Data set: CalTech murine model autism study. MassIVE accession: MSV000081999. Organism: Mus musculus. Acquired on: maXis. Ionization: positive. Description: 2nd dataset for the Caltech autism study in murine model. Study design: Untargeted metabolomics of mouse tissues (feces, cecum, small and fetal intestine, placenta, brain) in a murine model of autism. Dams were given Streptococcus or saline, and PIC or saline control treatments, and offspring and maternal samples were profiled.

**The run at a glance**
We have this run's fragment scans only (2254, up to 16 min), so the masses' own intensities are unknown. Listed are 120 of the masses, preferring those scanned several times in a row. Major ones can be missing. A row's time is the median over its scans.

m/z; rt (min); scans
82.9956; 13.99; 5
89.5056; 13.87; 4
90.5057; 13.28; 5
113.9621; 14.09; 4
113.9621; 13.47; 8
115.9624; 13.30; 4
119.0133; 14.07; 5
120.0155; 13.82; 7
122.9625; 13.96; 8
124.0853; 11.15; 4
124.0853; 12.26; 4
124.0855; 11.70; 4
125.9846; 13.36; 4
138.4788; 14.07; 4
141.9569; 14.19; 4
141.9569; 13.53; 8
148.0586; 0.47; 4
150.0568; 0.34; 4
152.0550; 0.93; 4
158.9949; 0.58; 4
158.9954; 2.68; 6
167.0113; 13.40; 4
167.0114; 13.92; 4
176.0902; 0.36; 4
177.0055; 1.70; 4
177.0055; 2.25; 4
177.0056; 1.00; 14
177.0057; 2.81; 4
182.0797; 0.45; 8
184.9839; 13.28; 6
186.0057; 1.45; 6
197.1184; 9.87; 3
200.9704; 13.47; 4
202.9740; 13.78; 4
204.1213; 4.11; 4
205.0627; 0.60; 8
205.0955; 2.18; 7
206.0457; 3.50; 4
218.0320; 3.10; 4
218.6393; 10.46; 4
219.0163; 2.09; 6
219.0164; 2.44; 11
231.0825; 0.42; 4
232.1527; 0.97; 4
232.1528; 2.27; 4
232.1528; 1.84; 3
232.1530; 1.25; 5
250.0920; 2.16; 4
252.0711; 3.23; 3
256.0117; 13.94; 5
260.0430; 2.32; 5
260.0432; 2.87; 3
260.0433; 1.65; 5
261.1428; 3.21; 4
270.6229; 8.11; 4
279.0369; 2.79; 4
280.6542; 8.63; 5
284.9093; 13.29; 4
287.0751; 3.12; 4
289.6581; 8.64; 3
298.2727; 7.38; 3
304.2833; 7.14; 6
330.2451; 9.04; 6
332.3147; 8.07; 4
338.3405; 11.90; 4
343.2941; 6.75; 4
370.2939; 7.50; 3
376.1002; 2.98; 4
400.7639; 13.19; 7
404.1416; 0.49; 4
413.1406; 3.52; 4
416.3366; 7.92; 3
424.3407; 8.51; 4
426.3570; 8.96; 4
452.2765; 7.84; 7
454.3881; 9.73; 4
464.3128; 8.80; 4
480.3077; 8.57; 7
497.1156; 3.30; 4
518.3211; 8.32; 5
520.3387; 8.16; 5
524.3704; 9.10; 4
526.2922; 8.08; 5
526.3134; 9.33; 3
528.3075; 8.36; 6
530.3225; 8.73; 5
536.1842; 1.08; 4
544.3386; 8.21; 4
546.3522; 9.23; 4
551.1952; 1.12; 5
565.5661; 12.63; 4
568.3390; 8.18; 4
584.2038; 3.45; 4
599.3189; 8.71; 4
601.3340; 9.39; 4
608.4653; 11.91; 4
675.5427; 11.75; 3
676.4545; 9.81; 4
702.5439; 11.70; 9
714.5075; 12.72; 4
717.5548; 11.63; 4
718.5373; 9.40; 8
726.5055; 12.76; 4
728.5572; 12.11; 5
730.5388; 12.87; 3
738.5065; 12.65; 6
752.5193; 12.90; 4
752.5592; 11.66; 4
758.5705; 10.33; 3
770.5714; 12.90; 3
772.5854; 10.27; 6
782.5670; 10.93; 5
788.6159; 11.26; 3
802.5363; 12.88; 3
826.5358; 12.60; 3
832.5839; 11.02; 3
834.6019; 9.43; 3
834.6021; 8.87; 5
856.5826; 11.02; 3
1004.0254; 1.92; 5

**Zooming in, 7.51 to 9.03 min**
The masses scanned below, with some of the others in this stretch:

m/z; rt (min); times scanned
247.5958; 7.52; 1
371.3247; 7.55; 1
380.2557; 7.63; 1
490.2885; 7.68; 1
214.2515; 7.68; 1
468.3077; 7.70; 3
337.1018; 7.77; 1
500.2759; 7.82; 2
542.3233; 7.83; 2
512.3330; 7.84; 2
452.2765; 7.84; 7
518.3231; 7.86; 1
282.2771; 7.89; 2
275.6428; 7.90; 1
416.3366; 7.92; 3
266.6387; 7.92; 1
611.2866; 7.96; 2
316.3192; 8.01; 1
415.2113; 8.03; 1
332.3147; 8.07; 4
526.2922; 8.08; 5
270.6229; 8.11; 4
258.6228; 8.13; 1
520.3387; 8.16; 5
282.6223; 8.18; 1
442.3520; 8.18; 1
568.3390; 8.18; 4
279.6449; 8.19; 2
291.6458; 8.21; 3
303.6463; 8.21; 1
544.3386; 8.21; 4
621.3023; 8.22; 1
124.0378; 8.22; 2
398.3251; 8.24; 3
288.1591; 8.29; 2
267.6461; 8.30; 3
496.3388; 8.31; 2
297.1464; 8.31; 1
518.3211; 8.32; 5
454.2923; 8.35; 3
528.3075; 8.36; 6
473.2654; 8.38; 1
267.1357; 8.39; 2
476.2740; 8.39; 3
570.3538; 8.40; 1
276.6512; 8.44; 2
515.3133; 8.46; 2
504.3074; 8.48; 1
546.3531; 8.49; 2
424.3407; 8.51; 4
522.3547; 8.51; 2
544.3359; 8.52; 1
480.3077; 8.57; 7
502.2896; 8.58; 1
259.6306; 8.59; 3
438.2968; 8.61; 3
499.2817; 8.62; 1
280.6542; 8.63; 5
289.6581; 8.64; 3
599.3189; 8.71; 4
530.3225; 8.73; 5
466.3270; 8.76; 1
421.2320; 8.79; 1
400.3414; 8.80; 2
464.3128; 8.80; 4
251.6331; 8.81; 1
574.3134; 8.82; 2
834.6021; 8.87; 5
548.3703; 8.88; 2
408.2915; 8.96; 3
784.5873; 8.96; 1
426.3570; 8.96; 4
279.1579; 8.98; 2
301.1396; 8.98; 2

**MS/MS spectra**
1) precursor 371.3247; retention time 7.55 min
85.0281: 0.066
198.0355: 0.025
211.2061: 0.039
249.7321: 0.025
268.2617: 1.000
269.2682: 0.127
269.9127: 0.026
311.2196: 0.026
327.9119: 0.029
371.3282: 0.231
Composition C21H43N2O3+; not identified further.
Peak assignments:
85.0281 C4H5O2+
268.2617 C17H34NO+

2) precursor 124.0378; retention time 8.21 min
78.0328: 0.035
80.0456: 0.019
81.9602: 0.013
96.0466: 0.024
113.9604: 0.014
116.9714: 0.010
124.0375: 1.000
Best ion formula, uncertain: C6H6NO2+. This scan alone may not settle the call.

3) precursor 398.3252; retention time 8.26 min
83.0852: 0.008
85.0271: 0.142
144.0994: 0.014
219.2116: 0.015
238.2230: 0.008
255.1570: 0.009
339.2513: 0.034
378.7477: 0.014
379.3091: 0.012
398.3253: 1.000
[M+H]+ of CAR 16:1, C23H43NO4 (rule-based lipid annotation).
Peak assignments:
83.0852 C6H11+
85.0271 C4H5O2+
144.0994 C7H14NO2+
255.1570 C14H23O4+
339.2513 C20H35O4+ (C3H9N lost)
398.3253 C23H44NO4+ (precursor)

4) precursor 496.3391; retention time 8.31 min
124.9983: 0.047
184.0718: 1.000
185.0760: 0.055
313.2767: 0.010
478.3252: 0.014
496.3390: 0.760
Composition C24H51NO7P+; not identified further. Class: Glycerophospholipids.
Peak assignments:
124.9983 C2H6O4P+
184.0718 C5H15NO4P+
496.3390 C24H51NO7P+ (precursor)

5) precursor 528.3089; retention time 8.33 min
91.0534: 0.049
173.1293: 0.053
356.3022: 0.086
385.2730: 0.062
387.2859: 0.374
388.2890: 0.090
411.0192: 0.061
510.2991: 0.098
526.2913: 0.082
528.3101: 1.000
Formula only (level 4): ion C27H47NO7P+; adduct uncertain.
Peak assignments:
91.0534 C7H7+
385.2730 C25H37O3+
387.2859 C25H39O3+
528.3101 C27H47NO7P+ (precursor)

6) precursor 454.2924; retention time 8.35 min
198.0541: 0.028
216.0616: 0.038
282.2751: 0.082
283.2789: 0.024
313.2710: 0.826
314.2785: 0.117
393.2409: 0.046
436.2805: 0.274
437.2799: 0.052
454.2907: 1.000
[M+H]+ of LPE 16:0, C21H44NO7P (rule-based lipid annotation).
Peak assignments:
216.0616 C5H15NO6P+
282.2751 C18H36NO+
313.2710 C19H37O3+
436.2805 C21H43NO6P+ (H2O lost)
454.2907 C21H45NO7P+ (precursor)

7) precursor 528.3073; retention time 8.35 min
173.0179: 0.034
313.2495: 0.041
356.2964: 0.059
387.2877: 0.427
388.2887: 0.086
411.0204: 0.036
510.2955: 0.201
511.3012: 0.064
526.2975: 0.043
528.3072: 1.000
Fragments are those of a lysophosphatidylethanolamine. Mass fits LPE 22:5, C27H46NO7P, as [M+H]+.
Peak assignments:
313.2495 C22H33O+
387.2877 C25H39O3+
510.2955 C27H45NO6P+ (H2O lost)
528.3072 C27H47NO7P+ (precursor)

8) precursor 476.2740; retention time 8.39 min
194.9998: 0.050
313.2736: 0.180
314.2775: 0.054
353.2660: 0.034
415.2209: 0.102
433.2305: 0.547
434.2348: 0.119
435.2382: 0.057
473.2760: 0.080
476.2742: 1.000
Appears at about the same time as scan 6, and the two masses fit one molecule, C21H44NO7P, as [M+H]+ there and [M+Na]+ here. Tentative: LPE 16:0 (C21H44NO7P, [M+Na]+).
Peak assignments:
194.9998 C3H9NaO6P+
313.2736 C19H37O3+
415.2209 C19H37NaO6P+ (C2H7NO lost)
433.2305 C19H39NaO7P+ (C2H5N lost)

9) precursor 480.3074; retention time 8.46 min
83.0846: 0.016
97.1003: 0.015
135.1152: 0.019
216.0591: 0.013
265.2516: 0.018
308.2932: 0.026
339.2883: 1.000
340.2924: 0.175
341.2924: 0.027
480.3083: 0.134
Lipid: LPE 18:1 (C23H46NO7P, [M+H]+).
Peak assignments:
339.2883 C21H39O3+
480.3083 C23H47NO7P+ (precursor)

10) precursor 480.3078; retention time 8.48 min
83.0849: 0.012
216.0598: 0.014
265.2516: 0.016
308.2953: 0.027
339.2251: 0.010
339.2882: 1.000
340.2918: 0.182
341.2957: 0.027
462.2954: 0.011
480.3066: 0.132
LPE 18:1, C23H46NO7P, [M+H]+; lysophosphatidylethanolamine by its class-specific fragments.
Peak assignments:
339.2882 C21H39O3+
480.3066 C23H47NO7P+ (precursor)

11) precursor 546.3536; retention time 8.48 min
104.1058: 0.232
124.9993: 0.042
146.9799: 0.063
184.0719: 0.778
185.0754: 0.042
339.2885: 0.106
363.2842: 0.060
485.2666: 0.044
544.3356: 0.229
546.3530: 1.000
Likely formula C28H52NO7P ([M+H]+, ion C28H53NO7P+). Class: Glycerophospholipids.
Peak assignments:
104.1058 C5H14NO+
124.9993 C2H6O4P+
184.0719 C5H15NO4P+
339.2885 C21H39O3+
363.2842 C23H39O3+
546.3530 C28H53NO7P+ (precursor)

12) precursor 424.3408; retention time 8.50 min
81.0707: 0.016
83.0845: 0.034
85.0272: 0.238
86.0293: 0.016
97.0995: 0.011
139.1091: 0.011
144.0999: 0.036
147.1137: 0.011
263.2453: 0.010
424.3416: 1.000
Composition C25H46NO4+; not identified further. Class: Fatty Acyls.
Peak assignments:
83.0845 C6H11+
85.0272 C4H5O2+
97.0995 C7H13+
144.0999 C7H14NO2+
424.3416 C25H46NO4+ (precursor)

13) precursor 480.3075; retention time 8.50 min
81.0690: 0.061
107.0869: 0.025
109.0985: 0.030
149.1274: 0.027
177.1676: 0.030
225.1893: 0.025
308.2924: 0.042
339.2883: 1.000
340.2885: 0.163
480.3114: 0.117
lysophosphatidylethanolamine; LPE 18:1; C23H46NO7P; [M+H]+.
Peak assignments:
81.0690 C6H9+
308.2924 C20H38NO+
339.2883 C21H39O3+

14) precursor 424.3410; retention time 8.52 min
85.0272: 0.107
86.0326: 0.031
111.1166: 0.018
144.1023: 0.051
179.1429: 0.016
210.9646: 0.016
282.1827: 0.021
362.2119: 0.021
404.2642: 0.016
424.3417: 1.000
Level 3: CAR 18:2 | C25H45NO4 | [M+H]+.
Peak assignments:
85.0272 C4H5O2+
111.1166 C8H15+
179.1429 C12H19O+
424.3417 C25H46NO4+ (precursor)

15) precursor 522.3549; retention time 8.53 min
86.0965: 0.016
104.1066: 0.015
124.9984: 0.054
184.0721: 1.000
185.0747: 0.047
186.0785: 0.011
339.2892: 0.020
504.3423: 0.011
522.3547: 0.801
Composition C26H53NO7P+; not identified further. Class: Glycerophospholipids.
Peak assignments:
124.9984 C2H6O4P+
184.0721 C5H15NO4P+
522.3547 C26H53NO7P+ (precursor)

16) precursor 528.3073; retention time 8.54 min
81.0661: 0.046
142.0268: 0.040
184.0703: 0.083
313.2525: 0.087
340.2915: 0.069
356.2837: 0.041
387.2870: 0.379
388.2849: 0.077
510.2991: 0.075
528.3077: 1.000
Composition C27H47NO7P+; not identified further.
Peak assignments:
184.0703 C5H15NO4P+
313.2525 C22H33O+
387.2870 C25H39O3+
528.3077 C27H47NO7P+ (precursor)

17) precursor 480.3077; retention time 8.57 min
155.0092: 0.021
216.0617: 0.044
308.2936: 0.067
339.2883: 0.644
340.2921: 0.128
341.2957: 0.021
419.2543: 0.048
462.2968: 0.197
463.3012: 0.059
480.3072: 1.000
Level 3: LPE 18:1 | C23H46NO7P | [M+H]+.
Peak assignments:
216.0617 C5H15NO6P+
308.2936 C20H38NO+
339.2883 C21H39O3+
419.2543 C21H40O6P+ (C2H7NO lost)
462.2968 C23H45NO6P+ (H2O lost)
480.3072 C23H47NO7P+ (precursor)

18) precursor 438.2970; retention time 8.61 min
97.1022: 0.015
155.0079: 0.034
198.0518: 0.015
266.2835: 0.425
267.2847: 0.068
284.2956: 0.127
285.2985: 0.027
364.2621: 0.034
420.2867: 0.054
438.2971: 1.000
Likely formula C21H44NO6P ([M+H]+, ion C21H45NO6P+). Class: Glycerophospholipids.
Peak assignments:
155.0079 C3H8O5P+
266.2835 C18H36N+
420.2867 C21H43NO5P+ (H2O lost)
438.2971 C21H45NO6P+ (precursor)

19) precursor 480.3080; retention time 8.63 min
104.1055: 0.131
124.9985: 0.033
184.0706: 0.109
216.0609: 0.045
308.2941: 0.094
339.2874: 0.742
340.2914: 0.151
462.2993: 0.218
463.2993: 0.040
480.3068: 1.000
Composition C23H47NO7P+; not identified further. Class: Glycerophospholipids.
Peak assignments:
104.1055 C5H14NO+
124.9985 C2H6O4P+
184.0706 C5H15NO4P+
216.0609 C5H15NO6P+
308.2941 C20H38NO+
339.2874 C21H39O3+
480.3068 C23H47NO7P+ (precursor)

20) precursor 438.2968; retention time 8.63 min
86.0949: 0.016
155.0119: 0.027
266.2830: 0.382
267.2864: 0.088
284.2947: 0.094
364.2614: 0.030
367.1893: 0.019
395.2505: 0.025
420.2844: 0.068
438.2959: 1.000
Likely formula C21H44NO6P ([M+H]+, ion C21H45NO6P+). Class: Glycerophospholipids.
Peak assignments:
86.0949 C5H12N+
266.2830 C18H36N+
284.2947 C18H38NO+
395.2505 C19H40O6P+ (C2H5N lost)
420.2844 C21H43NO5P+ (H2O lost)
438.2959 C21H45NO6P+ (precursor)

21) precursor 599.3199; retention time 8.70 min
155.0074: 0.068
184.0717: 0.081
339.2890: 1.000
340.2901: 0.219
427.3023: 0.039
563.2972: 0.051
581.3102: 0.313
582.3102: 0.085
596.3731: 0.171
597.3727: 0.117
Likely formula C27H51O12P ([M+H]+, ion C27H52O12P+).
Peak assignments:
339.2890 C21H39O3+

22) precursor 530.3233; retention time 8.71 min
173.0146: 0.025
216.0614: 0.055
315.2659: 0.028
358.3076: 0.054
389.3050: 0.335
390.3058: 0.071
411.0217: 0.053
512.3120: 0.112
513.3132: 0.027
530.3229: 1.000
[M+H]+ of LPE 22:4, C27H48NO7P (rule-based lipid annotation).
Peak assignments:
216.0614 C5H15NO6P+
315.2659 C22H35O+
358.3076 C24H40NO+
389.3050 C25H41O3+
512.3120 C27H47NO6P+ (H2O lost)
530.3229 C27H49NO7P+ (precursor)

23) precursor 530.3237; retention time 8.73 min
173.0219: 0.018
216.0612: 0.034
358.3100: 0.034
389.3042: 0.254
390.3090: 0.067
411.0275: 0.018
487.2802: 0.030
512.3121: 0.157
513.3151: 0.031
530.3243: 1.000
[M+H]+ of LPE 22:4, C27H48NO7P.
Peak assignments:
216.0612 C5H15NO6P+
358.3100 C24H40NO+
389.3042 C25H41O3+
487.2802 C25H44O7P+ (C2H5N lost)
512.3121 C27H47NO6P+ (H2O lost)
530.3243 C27H49NO7P+ (precursor)

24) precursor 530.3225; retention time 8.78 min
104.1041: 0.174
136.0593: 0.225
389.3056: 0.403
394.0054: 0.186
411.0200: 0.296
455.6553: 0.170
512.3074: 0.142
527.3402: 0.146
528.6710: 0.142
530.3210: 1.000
lysophosphatidylethanolamine; LPE 22:4; C27H48NO7P; [M+H]+.
Peak assignments:
136.0593 C4H10NO4+
512.3074 C27H47NO6P+ (H2O lost)
530.3210 C27H49NO7P+ (precursor)

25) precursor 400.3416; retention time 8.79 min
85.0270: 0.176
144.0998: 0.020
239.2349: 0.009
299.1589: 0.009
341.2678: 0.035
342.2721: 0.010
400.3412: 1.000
Level 3: CAR 16:0 | C23H45NO4 | [M+H]+.
Peak assignments:
85.0270 C4H5O2+
144.0998 C7H14NO2+
239.2349 C16H31O+
341.2678 C20H37O4+ (C3H9N lost)
400.3412 C23H46NO4+ (precursor)

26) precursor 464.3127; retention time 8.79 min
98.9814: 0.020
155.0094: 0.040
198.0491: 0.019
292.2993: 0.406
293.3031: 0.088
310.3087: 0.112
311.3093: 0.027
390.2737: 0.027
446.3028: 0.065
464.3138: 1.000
Tentative: LPE O-18:2 (C23H46NO6P, [M+H]+).
Peak assignments:
155.0094 C3H8O5P+
292.2993 C20H38N+
310.3087 C20H40NO+
390.2737 C20H41NO4P+ (C3H6O2 lost)
446.3028 C23H45NO5P+ (H2O lost)
464.3138 C23H47NO6P+ (precursor)

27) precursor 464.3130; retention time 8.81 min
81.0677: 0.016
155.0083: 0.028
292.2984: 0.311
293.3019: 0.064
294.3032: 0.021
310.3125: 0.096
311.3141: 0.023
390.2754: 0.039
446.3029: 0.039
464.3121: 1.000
Likely formula C23H46NO6P ([M+H]+, ion C23H47NO6P+). Class: Glycerophospholipids.
Peak assignments:
155.0083 C3H8O5P+
292.2984 C20H38N+
390.2754 C20H41NO4P+ (C3H6O2 lost)
446.3029 C23H45NO5P+ (H2O lost)
464.3121 C23H47NO6P+ (precursor)
Chance of each structure for C23H46NO6P [M+H]+:
CCCCCC=CCC=CCCCCCCCCNCCOP(=O)(O)OCC(O)CO (in silico), p=0.14
something else, p=0.86

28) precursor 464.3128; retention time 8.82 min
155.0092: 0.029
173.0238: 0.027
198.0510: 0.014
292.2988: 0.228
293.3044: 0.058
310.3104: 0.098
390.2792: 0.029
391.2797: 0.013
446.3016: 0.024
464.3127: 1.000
Level 3: C23H46NO6P | [M+H]+ | LPE O-18:2 or isomer.
Peak assignments:
155.0092 C3H8O5P+
198.0510 C5H13NO5P+
292.2988 C20H38N+
310.3104 C20H40NO+
446.3016 C23H45NO5P+ (H2O lost)
464.3127 C23H47NO6P+ (precursor)

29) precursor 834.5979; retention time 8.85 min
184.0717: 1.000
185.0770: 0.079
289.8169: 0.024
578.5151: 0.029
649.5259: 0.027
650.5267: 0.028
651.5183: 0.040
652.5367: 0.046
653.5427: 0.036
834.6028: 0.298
PC 40:6, C48H84NO8P, [M+H]+; phosphatidylcholine by its class-specific fragments.
Peak assignments:
184.0717 C5H15NO4P+
834.6028 C48H85NO8P+ (precursor)

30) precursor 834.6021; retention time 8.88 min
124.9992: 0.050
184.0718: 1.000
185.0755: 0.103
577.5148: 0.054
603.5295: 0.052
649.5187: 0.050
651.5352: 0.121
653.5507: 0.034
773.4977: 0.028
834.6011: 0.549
Lipid: PC 40:6 (C48H84NO8P, [M+H]+). Only the total of carbons and double bonds is known.
Peak assignments:
124.9992 C2H6O4P+
184.0718 C5H15NO4P+
577.5148 C37H69O4+
603.5295 C39H71O4+
649.5187 C43H69O4+
834.6011 C48H85NO8P+ (precursor)

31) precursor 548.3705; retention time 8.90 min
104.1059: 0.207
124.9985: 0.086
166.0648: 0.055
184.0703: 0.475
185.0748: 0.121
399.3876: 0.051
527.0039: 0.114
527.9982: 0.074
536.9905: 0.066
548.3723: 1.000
LPC 20:2, C28H54NO7P, [M+H]+; lysophosphatidylcholine by its class-specific fragments.
Peak assignments:
104.1059 C5H14NO+
124.9985 C2H6O4P+
166.0648 C12H8N+
184.0703 C5H15NO4P+
548.3723 C28H55NO7P+ (precursor)

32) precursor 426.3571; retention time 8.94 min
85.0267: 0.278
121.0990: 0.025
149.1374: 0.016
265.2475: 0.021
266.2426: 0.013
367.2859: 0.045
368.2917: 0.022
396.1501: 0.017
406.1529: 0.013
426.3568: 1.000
Composition C25H48NO4+; not identified further. Class: Fatty Acyls.
Peak assignments:
85.0267 C4H5O2+
121.0990 C9H13+
426.3568 C25H48NO4+ (precursor)

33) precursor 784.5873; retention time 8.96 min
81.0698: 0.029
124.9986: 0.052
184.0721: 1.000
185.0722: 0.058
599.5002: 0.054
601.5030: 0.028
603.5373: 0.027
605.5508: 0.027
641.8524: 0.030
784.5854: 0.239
Likely formula C44H82NO8P ([M+H]+, ion C44H83NO8P+).
Peak assignments:
124.9986 C2H6O4P+
184.0721 C5H15NO4P+
599.5002 C39H67O4+
784.5854 C44H83NO8P+ (precursor)

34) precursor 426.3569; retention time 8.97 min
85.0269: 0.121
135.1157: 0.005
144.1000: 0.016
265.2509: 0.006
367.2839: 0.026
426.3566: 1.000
CAR 18:1, C25H47NO4, [M+H]+; acylcarnitine by its class-specific fragments.
Peak assignments:
85.0269 C4H5O2+
135.1157 C10H15+
144.1000 C7H14NO2+
265.2509 C18H33O+
367.2839 C22H39O4+ (C3H9N lost)
426.3566 C25H48NO4+ (precursor)

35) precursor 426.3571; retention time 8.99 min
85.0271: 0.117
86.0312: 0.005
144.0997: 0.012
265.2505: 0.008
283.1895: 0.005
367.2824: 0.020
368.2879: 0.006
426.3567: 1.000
[M+H]+ of CAR 18:1, C25H47NO4 (rule-based lipid annotation).
Peak assignments:
85.0271 C4H5O2+
144.0997 C7H14NO2+
265.2505 C18H33O+
283.1895 C16H27O4+
367.2824 C22H39O4+ (C3H9N lost)
426.3567 C25H48NO4+ (precursor)

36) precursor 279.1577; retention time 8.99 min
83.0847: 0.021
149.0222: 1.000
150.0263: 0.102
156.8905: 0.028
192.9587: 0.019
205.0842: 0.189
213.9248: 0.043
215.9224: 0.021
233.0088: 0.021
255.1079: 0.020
Composition C16H23O4+; not identified further.
Peak assignments:
149.0222 C8H5O3+
205.0842 C12H13O3+ (C4H10O lost)

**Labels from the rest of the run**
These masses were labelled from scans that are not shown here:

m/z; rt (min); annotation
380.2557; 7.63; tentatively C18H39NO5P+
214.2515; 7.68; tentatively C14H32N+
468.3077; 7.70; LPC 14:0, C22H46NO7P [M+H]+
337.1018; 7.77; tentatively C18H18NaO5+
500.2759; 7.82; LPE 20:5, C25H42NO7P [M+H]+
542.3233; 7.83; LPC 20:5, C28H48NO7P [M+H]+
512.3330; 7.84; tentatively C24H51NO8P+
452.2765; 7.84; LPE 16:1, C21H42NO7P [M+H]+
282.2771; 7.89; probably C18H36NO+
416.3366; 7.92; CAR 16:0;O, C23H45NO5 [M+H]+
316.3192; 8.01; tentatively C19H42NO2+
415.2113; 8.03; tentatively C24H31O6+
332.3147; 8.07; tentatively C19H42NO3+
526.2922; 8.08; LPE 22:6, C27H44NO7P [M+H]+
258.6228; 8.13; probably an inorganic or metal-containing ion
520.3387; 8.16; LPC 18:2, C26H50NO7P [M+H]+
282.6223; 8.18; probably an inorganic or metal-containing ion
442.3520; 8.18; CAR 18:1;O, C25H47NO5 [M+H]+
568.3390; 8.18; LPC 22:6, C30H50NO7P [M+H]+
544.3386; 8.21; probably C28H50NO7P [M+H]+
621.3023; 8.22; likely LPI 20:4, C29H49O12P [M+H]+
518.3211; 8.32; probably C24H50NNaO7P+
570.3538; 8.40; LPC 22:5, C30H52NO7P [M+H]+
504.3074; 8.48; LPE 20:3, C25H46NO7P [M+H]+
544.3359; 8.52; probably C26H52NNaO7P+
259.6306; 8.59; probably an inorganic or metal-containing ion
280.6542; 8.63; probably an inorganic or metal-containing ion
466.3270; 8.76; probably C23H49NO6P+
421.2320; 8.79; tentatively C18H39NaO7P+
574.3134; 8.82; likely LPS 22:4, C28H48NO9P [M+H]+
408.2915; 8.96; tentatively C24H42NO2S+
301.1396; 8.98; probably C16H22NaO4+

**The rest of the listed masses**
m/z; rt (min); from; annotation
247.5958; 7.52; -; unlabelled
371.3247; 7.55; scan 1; C21H43N2O3+
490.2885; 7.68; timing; probably [M+Na]+ of the molecule that gives 468.3077 (LPC 14:0)
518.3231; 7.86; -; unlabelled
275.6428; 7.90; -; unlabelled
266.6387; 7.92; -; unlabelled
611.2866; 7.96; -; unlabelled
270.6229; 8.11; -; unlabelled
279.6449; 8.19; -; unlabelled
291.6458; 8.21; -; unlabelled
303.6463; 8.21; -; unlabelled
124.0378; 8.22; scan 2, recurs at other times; tentatively C6H6NO2+ (perhaps background, or a peak's tail)
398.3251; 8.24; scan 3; CAR 16:1, C23H43NO4 [M+H]+
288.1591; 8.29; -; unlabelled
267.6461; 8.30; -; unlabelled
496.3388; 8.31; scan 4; C24H51NO7P+
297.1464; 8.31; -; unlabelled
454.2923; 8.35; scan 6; LPE 16:0, C21H44NO7P [M+H]+
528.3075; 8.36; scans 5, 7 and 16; LPE 22:5, C27H46NO7P [M+H]+
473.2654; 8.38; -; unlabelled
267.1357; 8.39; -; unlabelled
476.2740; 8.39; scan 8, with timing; probably [M+Na]+ of the molecule that gives 454.2923 (LPE 16:0)
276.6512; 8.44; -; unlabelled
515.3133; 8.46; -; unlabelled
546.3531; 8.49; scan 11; probably C28H52NO7P [M+H]+
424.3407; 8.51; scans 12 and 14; CAR 18:2, C25H45NO4 [M+H]+
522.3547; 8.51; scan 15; C26H53NO7P+
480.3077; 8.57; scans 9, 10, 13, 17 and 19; LPE 18:1, C23H46NO7P [M+H]+
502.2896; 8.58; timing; probably [M+Na]+ of the molecule that gives 480.3077 (LPE 18:1)
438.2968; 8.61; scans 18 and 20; probably C21H44NO6P [M+H]+
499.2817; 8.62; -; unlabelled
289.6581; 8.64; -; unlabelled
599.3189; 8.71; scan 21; probably C27H51O12P [M+H]+
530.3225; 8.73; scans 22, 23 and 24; LPE 22:4, C27H48NO7P [M+H]+
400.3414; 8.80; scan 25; CAR 16:0, C23H45NO4 [M+H]+
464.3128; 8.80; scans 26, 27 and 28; tentatively LPE O-18:2 or an isomer, C23H46NO6P [M+H]+
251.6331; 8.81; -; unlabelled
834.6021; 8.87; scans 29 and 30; PC 40:6, C48H84NO8P [M+H]+
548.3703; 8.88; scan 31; LPC 20:2, C28H54NO7P [M+H]+
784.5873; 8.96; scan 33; probably C44H82NO8P [M+H]+
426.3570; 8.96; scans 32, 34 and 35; CAR 18:1, C25H47NO4 [M+H]+
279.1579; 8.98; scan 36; C16H23O4+

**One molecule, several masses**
- At 7.70 min, 2 masses probably come from one molecule, LPC 14:0 (C22H46NO7P): 468.3077 [M+H]+ and 490.2885 [M+Na]+.
- At 8.35 min, 2 masses probably come from one molecule, LPE 16:0 (C21H44NO7P): 454.2923 [M+H]+ and 476.2740 [M+Na]+.
- At 8.57 min, 2 masses probably come from one molecule, LPE 18:1 (C23H46NO7P): 480.3077 [M+H]+ and 502.2896 [M+Na]+.